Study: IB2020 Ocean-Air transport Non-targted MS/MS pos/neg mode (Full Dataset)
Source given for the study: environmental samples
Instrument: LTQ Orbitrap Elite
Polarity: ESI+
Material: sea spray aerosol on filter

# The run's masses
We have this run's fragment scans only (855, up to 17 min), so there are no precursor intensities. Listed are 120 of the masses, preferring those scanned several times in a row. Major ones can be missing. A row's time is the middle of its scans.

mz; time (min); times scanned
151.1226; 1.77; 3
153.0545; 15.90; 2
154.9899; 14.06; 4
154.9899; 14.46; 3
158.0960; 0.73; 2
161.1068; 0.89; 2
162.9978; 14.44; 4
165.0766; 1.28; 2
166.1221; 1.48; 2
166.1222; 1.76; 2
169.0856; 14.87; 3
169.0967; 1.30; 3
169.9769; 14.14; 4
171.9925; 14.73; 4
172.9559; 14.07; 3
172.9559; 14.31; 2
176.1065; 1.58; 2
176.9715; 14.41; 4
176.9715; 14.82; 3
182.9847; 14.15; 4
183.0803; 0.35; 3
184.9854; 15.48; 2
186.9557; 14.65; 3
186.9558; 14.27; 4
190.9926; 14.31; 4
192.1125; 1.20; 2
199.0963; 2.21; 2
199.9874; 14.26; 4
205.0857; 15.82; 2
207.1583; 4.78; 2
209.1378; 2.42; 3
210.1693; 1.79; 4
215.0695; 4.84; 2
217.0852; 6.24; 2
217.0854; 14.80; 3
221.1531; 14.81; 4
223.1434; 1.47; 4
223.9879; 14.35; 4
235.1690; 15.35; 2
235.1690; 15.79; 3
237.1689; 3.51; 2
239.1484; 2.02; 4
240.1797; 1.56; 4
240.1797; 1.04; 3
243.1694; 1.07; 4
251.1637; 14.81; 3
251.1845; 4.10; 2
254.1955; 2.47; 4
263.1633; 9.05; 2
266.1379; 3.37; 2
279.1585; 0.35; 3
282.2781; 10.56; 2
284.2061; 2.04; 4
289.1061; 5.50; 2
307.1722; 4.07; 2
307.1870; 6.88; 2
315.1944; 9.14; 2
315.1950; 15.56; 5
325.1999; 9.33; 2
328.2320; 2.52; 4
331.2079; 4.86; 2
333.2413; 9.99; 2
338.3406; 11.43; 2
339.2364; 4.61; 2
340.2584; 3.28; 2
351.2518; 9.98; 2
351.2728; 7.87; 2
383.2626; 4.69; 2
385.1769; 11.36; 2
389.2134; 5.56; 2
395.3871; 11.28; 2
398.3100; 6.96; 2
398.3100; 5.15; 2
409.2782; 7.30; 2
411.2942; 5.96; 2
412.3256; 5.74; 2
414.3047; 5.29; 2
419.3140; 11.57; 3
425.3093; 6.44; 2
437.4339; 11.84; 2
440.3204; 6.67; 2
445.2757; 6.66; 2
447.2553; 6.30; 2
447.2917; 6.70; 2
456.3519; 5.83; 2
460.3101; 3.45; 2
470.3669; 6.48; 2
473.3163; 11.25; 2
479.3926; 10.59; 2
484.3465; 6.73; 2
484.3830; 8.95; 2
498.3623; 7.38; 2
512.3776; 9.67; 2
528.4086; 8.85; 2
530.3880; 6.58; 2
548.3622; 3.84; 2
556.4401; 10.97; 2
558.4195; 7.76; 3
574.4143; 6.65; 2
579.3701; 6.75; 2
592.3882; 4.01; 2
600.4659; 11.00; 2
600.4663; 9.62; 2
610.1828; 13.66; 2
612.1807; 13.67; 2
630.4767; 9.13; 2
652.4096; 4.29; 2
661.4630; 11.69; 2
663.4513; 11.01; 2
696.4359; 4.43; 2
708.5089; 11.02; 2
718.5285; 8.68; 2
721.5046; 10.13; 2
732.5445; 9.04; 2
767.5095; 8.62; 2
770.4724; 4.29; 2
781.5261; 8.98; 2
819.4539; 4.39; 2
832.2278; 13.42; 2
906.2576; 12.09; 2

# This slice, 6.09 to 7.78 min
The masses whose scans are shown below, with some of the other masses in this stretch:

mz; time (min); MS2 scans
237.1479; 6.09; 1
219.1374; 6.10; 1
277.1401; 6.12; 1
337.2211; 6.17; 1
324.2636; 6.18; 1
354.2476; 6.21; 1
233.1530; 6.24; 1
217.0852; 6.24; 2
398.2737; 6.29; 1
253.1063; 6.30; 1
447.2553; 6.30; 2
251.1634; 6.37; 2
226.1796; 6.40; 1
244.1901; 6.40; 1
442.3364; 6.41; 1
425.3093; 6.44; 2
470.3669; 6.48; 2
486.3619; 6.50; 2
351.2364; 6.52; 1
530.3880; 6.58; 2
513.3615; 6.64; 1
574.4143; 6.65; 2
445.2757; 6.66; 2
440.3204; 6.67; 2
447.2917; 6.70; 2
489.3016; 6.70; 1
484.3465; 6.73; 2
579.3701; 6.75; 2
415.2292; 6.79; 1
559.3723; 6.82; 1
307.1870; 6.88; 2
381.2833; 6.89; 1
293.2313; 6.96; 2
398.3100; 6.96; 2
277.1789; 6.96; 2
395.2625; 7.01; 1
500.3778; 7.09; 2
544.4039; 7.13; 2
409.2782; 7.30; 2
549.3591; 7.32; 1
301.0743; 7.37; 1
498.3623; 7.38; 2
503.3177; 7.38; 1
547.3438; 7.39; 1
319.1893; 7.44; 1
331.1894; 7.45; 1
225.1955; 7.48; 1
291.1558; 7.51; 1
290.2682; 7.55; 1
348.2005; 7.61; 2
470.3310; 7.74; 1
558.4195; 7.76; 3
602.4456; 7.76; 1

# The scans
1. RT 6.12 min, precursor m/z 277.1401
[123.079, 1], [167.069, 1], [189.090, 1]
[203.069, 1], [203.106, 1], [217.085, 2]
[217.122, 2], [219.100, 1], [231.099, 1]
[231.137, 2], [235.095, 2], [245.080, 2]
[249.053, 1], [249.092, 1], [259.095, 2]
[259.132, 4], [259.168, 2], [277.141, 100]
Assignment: Composition C14H22NaO4+; not identified further. This ion alone may not settle the call.

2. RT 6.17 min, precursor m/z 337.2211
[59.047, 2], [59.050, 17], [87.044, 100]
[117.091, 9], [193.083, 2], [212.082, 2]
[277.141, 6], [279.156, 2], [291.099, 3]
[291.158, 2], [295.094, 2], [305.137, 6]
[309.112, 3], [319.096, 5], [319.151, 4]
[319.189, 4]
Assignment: Ion formula probably C16H33O7+.
Peaks:
  59.050 C3H7O+
  87.044 C4H7O2+
  117.091 C6H13O2+

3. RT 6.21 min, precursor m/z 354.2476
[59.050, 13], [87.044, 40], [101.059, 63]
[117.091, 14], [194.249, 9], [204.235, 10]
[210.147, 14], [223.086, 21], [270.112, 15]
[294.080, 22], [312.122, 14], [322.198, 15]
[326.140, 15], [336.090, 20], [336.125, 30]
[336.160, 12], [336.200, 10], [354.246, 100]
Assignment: Ion formula probably C16H36NO7+. The call may need more than this one scan.

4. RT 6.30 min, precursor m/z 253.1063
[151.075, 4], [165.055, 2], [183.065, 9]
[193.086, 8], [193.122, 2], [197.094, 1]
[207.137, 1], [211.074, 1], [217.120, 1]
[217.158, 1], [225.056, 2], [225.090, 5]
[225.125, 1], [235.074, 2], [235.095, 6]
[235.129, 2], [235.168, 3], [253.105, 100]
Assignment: Ion formula probably C13H17O5+.
Peaks:
  151.075 C9H11O2+
  165.055 C9H9O3+ loss of C4H8O2
  183.065 C9H11O4+ loss of C4H6O
  193.086 C11H13O3+ loss of C2H4O2
  235.095 C13H15O4+ loss of H2O
  253.105 precursor

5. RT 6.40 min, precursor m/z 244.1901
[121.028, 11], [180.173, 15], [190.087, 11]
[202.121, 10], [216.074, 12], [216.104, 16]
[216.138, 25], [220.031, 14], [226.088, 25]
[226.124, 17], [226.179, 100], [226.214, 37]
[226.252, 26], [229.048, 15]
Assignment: Ion formula probably C13H26NO3+.

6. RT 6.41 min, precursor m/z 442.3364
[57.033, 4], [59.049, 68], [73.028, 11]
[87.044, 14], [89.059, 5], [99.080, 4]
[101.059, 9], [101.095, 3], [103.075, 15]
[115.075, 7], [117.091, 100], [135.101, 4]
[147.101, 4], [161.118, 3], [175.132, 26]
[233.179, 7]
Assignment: [M+NH4]+ of C21H44O8, probably PPG (7), CC(O)COC(C)COC(C)COC(C)COC(C)COC(C)COC(C)CO. Likely class: Organooxygen compounds.
Peaks:
  59.049 C3H7O+
  73.028 C3H5O2+
  87.044 C4H7O2+
  89.059 C4H9O2+ (*COC(C)CO)
  99.080 C6H11O+
  101.059 C5H9O2+
  103.075 C5H11O2+ (*C(C)OCC(C)O)
  115.075 C6H11O2+
  117.091 C6H13O2+
  147.101 C7H15O3+ (*COC(C)COC(C)CO)
  175.132 C9H19O3+
Ranked candidates for C21H44O8 [M+NH4]+:
  PPG (7), CC(O)COC(C)COC(C)COC(C)COC(C)COC(C)COC(C)CO, p=0.83
  CC(O)COCC(C)OCC(C)OCC(C)OCC(C)OCC(C)OCC(C)O, p=0.03
  not listed, p=0.14

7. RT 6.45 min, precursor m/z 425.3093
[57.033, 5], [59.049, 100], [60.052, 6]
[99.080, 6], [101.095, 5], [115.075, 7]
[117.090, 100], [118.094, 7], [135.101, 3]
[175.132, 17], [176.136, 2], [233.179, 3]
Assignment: Elutes with scan 6, and together they fit one molecule, C21H44O8, as [M+NH4]+ there and [M+H]+ here. Neutral formula C21H44O8 ([M+H]+); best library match PPG (7), SMILES CC(O)COC(C)COC(C)COC(C)COC(C)COC(C)COC(C)CO. Regioisomers cannot be ruled out by MS2.
Peaks:
  57.033 C3H5O+
  59.049 C3H7O+
  99.080 C6H11O+
  101.095 C6H13O+
  117.090 C6H13O2+
  175.132 C9H19O3+

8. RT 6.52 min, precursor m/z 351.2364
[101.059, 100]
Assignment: C17H35O7+; most likely C17H34O7 as [M+H]+. No structure assigned. Likely class: Organooxygen compounds.
Peaks:
  101.059 C5H9O2+

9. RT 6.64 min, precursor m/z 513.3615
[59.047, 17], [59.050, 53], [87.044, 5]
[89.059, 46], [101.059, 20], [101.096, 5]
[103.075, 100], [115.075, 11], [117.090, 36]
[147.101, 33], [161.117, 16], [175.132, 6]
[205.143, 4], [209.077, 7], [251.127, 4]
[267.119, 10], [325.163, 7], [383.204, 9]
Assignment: C25H53O10+; most likely C25H52O10 as [M+H]+. No structure assigned.
Peaks:
  59.050 C3H7O+
  87.044 C4H7O2+
  89.059 C4H9O2+
  101.059 C5H9O2+
  101.096 C6H13O+
  103.075 C5H11O2+
  115.075 C6H11O2+
  117.090 C6H13O2+
  147.101 C7H15O3+
  161.117 C8H17O3+
  175.132 C9H19O3+
  205.143 C10H21O4+

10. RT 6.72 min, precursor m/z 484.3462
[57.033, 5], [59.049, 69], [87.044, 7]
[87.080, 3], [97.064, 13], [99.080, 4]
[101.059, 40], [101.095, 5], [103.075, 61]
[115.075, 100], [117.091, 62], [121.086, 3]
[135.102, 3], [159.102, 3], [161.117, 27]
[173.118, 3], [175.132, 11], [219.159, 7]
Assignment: C23H50NO9+; most likely C23H46O9 as [M+NH4]+. No structure assigned.
Peaks:
  57.033 C3H5O+
  59.049 C3H7O+
  87.044 C4H7O2+
  97.064 C6H9O+
  99.080 C6H11O+
  101.059 C5H9O2+
  101.095 C6H13O+
  103.075 C5H11O2+
  115.075 C6H11O2+
  117.091 C6H13O2+
  161.117 C8H17O3+
  175.132 C9H19O3+
  219.159 C11H23O4+

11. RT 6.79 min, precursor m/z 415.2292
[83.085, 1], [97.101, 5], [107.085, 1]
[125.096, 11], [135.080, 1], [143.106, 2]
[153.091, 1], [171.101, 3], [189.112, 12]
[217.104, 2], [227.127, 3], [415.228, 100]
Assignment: Fragments with one fitting formula: 171.101 C9H15O3+, 153.091 C9H13O2+, 143.106 C8H15O2+, 135.080 C9H11O+, 125.096 C8H13O+, 107.085 C8H11+, 97.101 C7H13+, 83.085 C6H11+. Ranked ion formulas (unconfirmed): C19H36NaO8+, score 0.36. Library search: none.

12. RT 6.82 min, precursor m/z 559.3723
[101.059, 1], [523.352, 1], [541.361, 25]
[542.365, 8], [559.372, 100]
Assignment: Ion formula probably C32H51N2O6+.
Peaks:
  541.361 C32H49N2O5+ loss of H2O
  559.372 precursor
Ranked candidates for C32H50N2O6 [M+H]+:
  CC1CC(C)CC(C)C(O)C(C#N)=CC=CCC(C2CCCC2C(=O)N2CCOCC2)OC(=O)CC(O)C(C)C1, p=0.12
  CC1(C)CC(C(CC(=O)O)NC(=O)CON=C2C=C3CCC4C(CCC5(C)C4CCC5(C)O)C3(C)CC2)CCO1, p=0.04
  not listed, p=0.84

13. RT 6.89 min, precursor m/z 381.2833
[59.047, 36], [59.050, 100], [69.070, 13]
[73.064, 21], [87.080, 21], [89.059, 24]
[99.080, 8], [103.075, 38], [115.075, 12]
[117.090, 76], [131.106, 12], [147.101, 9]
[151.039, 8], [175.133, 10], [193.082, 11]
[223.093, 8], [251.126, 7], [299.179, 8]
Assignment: C19H41O7+; most likely C19H40O7 as [M+H]+. No structure assigned. A better scan would help confirm this.
Peaks:
  59.050 C3H7O+
  69.070 C5H9+
  73.064 C4H9O+
  87.080 C5H11O+
  89.059 C4H9O2+
  99.080 C6H11O+
  103.075 C5H11O2+
  115.075 C6H11O2+
  117.090 C6H13O2+
  131.106 C7H15O2+
  147.101 C7H15O3+
  175.133 C9H19O3+

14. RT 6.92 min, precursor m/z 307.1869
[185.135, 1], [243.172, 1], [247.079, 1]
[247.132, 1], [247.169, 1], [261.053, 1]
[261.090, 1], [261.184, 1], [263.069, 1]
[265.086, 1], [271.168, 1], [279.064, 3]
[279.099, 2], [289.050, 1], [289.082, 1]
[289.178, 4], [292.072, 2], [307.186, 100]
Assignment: Ion formula probably C16H28NaO4+. A better scan would help confirm this.

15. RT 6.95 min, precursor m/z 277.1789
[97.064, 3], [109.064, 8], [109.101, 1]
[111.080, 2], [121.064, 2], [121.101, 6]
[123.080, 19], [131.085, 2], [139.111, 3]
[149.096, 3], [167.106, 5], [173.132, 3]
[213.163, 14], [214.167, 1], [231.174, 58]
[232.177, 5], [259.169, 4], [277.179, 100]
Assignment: [M+H]+ of C17H24O3; best candidate, uncertain: 13-Keto-8(14)-Podocarpen-18-oic acid, CC1(C(=O)O)CCCC2(C)C3CCC(=O)C=C3CCC12.
Peaks:
  97.064 C6H9O+
  109.064 C7H9O+
  111.080 C7H11O+
  121.101 C9H13+
  123.080 C8H11O+
  139.111 C9H15O+
  149.096 C10H13O+
  167.106 C10H15O2+
  173.132 C13H17+
  213.163 C16H21+ loss of CH2O2 + H2O
  231.174 C16H23O+ loss of CH2O2
  259.169 C17H23O2+ loss of H2O
  277.179 precursor
Ranked candidates for C17H24O3 [M+H]+:
  13-Keto-8(14)-Podocarpen-18-oic acid, CC1(C(=O)O)CCCC2(C)C3CCC(=O)C=C3CCC12, p=0.60
  CC1(C(=O)O)CCC2C(CCC3=CC(=O)CCC32C)C1, p=0.04
  CC(C)=C1CC(C)(C(=O)O)C23CCCC12CC(=O)CC3, p=0.03
  not listed, p=0.33

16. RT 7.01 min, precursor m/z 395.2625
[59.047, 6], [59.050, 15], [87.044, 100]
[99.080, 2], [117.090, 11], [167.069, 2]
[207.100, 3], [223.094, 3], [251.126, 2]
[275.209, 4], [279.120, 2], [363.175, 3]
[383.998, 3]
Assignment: Ion formula probably C19H39O8+. This ion alone may not settle the call.
Peaks:
  59.050 C3H7O+
  87.044 C4H7O2+
  117.090 C6H13O2+

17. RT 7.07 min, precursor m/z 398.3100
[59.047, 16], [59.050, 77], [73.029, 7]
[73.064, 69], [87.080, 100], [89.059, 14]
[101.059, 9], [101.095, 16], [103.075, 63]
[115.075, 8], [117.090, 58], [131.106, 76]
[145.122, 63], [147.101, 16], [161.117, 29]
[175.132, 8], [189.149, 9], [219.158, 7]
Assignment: Elutes with scan 13, and together they fit one molecule, C19H40O7, as [M+H]+ there and [M+NH4]+ here. That would make the ion C19H44NO7+.
Peaks:
  59.050 C3H7O+
  73.029 C3H5O2+
  73.064 C4H9O+
  87.080 C5H11O+
  89.059 C4H9O2+
  101.059 C5H9O2+
  101.095 C6H13O+
  103.075 C5H11O2+
  115.075 C6H11O2+
  117.090 C6H13O2+
  131.106 C7H15O2+
  145.122 C8H17O2+
  147.101 C7H15O3+
  161.117 C8H17O3+
  175.132 C9H19O3+
  189.149 C10H21O3+

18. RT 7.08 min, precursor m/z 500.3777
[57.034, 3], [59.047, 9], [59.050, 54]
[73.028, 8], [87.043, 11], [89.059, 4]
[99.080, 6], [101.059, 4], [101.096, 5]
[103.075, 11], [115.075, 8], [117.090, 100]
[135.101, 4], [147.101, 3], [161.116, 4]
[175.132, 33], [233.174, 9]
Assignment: [M+NH4]+ of C24H50O9, probably PPG (8), CC(O)COC(C)COC(C)COC(C)COC(C)COC(C)COC(C)COC(C)CO. Likely class: Organooxygen compounds.
Peaks:
  59.050 C3H7O+
  73.028 C3H5O2+
  87.043 C4H7O2+
  99.080 C6H11O+
  101.096 C6H13O+
  103.075 C5H11O2+ (*C(C)OCC(C)O)
  115.075 C6H11O2+
  117.090 C6H13O2+
  135.101 C6H15O3+
  175.132 C9H19O3+
  233.174 C12H25O4+
Ranked candidates for C24H50O9 [M+NH4]+:
  PPG (8), CC(O)COC(C)COC(C)COC(C)COC(C)COC(C)COC(C)COC(C)CO, p=0.85
  not listed, p=0.15

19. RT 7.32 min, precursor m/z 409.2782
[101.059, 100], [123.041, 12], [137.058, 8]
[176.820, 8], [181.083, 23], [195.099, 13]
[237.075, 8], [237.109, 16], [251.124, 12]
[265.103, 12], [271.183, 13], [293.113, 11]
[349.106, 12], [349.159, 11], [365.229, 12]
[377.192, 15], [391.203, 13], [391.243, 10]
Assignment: Composition C20H41O8+; not identified further. A better scan would help confirm this.

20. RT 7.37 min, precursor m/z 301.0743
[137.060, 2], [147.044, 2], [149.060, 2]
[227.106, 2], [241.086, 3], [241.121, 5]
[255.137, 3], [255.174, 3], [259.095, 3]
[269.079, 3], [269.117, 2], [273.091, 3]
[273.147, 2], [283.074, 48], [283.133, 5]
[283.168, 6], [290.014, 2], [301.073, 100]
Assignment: Likely calcium adduct ion: CaC12H20NO3Cl+.

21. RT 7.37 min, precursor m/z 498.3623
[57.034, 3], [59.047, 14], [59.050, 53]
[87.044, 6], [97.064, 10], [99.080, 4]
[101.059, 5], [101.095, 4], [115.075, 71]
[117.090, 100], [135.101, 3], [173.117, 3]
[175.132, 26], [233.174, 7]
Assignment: C24H52NO9+; most likely C24H48O9 as [M+NH4]+. No structure assigned.
Peaks:
  59.050 C3H7O+
  87.044 C4H7O2+
  97.064 C6H9O+
  99.080 C6H11O+
  101.059 C5H9O2+
  101.095 C6H13O+
  115.075 C6H11O2+
  117.090 C6H13O2+
  175.132 C9H19O3+
  233.174 C12H25O4+

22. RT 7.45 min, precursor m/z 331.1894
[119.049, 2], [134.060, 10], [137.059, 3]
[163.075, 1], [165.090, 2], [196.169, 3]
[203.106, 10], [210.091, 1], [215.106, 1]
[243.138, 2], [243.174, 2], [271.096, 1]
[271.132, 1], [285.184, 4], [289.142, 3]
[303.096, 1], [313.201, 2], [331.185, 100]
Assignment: Precursor loses C3H6 to 289.142, CH2O2 to 285.184. Fragments with one fitting formula: 165.090 C10H13O2+, 137.059 C8H9O2+. No confident formula. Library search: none.

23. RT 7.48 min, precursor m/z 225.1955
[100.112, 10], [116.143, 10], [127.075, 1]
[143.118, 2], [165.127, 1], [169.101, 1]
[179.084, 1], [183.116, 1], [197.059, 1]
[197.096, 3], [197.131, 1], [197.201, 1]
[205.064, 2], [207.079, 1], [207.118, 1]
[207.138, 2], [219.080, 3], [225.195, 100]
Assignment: Tentatively Dicyclohexylurea, O=C(NC1CCCCC1)NC1CCCCC1 or a related isomer (C13H24N2O, [M+H]+).
Peaks:
  100.112 C6H14N+
  116.143 C7H18N+
  143.118 C7H15N2O+ loss of C6H10
  165.127 C11H17O+ loss of C2H8N2
  197.201 C12H25N2+ loss of CO
  225.195 precursor
Ranked candidates for C13H24N2O [M+H]+:
  Dicyclohexylurea, O=C(NC1CCCCC1)NC1CCCCC1, p=0.32
  not listed, p=0.68

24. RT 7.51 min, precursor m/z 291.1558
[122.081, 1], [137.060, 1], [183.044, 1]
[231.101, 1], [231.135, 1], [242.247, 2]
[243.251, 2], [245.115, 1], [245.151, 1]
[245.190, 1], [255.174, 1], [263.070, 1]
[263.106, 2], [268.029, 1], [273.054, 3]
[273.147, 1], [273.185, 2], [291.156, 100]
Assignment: Ion formula probably C15H24NaO4+. This ion alone may not settle the call.

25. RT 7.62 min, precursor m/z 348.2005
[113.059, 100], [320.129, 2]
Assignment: [M+NH4]+ of C16H26O7; best candidate, uncertain: Tetraethylene glycol dimethacrylate, C=C(C)C(=O)OCCOCCOCCOCCOC(=O)C(=C)C.
Peaks:
  113.059 C6H9O2+
Ranked candidates for C16H26O7 [M+NH4]+:
  Tetraethylene glycol dimethacrylate, C=C(C)C(=O)OCCOCCOCCOCCOC(=O)C(=C)C, p=0.67
  not listed, p=0.33

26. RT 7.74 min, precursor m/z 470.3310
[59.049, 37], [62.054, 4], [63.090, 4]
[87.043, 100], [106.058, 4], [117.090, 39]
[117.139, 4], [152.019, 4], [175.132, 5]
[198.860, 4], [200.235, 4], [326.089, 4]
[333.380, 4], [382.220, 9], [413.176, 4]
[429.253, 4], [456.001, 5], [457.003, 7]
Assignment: C22H48NO9+; most likely C22H44O9 as [M+NH4]+. No structure assigned.
Peaks:
  59.049 C3H7O+
  87.043 C4H7O2+
  117.090 C6H13O2+
  175.132 C9H19O3+

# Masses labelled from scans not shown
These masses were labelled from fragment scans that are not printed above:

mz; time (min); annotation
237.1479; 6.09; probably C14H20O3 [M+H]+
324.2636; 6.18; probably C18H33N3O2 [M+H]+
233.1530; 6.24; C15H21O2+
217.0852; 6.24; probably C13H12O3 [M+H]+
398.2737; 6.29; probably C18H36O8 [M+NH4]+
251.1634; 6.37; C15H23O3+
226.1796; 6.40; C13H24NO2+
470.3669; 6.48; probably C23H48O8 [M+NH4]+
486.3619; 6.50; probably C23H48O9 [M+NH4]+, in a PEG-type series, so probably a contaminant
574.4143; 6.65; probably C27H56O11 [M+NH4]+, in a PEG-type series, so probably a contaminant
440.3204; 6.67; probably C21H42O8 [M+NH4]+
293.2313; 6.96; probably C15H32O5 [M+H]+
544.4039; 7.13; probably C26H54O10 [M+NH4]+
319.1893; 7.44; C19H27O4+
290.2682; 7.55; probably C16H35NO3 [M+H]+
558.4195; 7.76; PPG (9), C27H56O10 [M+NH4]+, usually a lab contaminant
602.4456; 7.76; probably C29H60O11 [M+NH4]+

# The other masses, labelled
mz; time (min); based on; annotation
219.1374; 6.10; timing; probably [M+H-H2O]+ of the molecule that gives 237.1479 (C14H20O3)
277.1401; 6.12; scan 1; probably C14H22NaO4+
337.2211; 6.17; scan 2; tentatively C16H33O7+
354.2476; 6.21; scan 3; tentatively C16H36NO7+
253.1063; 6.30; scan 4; tentatively C13H17O5+
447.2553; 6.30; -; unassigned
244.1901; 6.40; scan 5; tentatively C13H26NO3+
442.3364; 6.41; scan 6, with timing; probably [M+NH4]+ of the molecule that gives 425.3093 (putatively PPG (7)), usually a lab contaminant
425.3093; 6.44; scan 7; putatively PPG (7), C21H44O8 [M+H]+, usually a lab contaminant
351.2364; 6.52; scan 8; probably C17H34O7 [M+H]+
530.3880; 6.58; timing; probably [M+NH4]+ of the molecule that gives 513.3615 (C25H52O10)
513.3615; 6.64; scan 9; probably C25H52O10 [M+H]+
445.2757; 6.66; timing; probably [M+Na]+ of the molecule that gives 440.3204 (C21H42O8)
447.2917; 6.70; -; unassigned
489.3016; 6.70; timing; probably [M+Na]+ of the molecule that gives 484.3465 (C23H46O9)
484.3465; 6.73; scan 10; probably C23H46O9 [M+NH4]+
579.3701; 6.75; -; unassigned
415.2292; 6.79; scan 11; unassigned
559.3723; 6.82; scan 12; tentatively C32H51N2O6+
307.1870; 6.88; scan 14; tentatively C16H28NaO4+
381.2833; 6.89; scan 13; probably C19H40O7 [M+H]+
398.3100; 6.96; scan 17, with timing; probably [M+NH4]+ of the molecule that gives 381.2833 (C19H40O7)
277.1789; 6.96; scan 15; tentatively 13-Keto-8(14)-Podocarpen-18-oic acid, C17H24O3 [M+H]+
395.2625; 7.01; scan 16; tentatively C19H39O8+
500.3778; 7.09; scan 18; likely PPG (8), C24H50O9 [M+NH4]+, usually a lab contaminant
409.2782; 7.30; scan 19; probably C20H41O8+
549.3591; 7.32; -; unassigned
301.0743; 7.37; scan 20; probably a calcium adduct ion
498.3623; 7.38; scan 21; probably C24H48O9 [M+NH4]+
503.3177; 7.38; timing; probably [M+Na]+ of the molecule that gives 498.3623 (C24H48O9)
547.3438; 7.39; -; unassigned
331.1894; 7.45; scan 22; unassigned
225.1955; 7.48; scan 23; tentatively Dicyclohexylurea or an isomer, C13H24N2O [M+H]+, usually a lab contaminant
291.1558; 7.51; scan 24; tentatively C15H24NaO4+
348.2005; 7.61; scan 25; tentatively Tetraethylene glycol dimethacrylate, C16H26O7 [M+NH4]+, usually a lab contaminant
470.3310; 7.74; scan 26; probably C22H44O9 [M+NH4]+

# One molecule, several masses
- At 6.09 min, 2 masses probably come from one molecule, C14H20O3: 237.1479 [M+H]+ and 219.1374 [M+H-H2O]+.
- At 6.44 min, 2 masses probably come from one molecule, putatively PPG (7) (C21H44O8), usually a lab contaminant: 425.3093 [M+H]+ and 442.3364 [M+NH4]+.
- At 6.64 min, 2 masses probably come from one molecule, C25H52O10: 513.3615 [M+H]+ and 530.3880 [M+NH4]+.
- At 6.67 min, 2 masses probably come from one molecule, C21H42O8: 440.3204 [M+NH4]+ and 445.2757 [M+Na]+.
- At 6.73 min, 2 masses probably come from one molecule, C23H46O9: 484.3465 [M+NH4]+ and 489.3016 [M+Na]+.
- At 6.89 min, 2 masses probably come from one molecule, C19H40O7: 381.2833 [M+H]+ and 398.3100 [M+NH4]+.
- At 7.38 min, 2 masses probably come from one molecule, C24H48O9: 498.3623 [M+NH4]+ and 503.3177 [M+Na]+.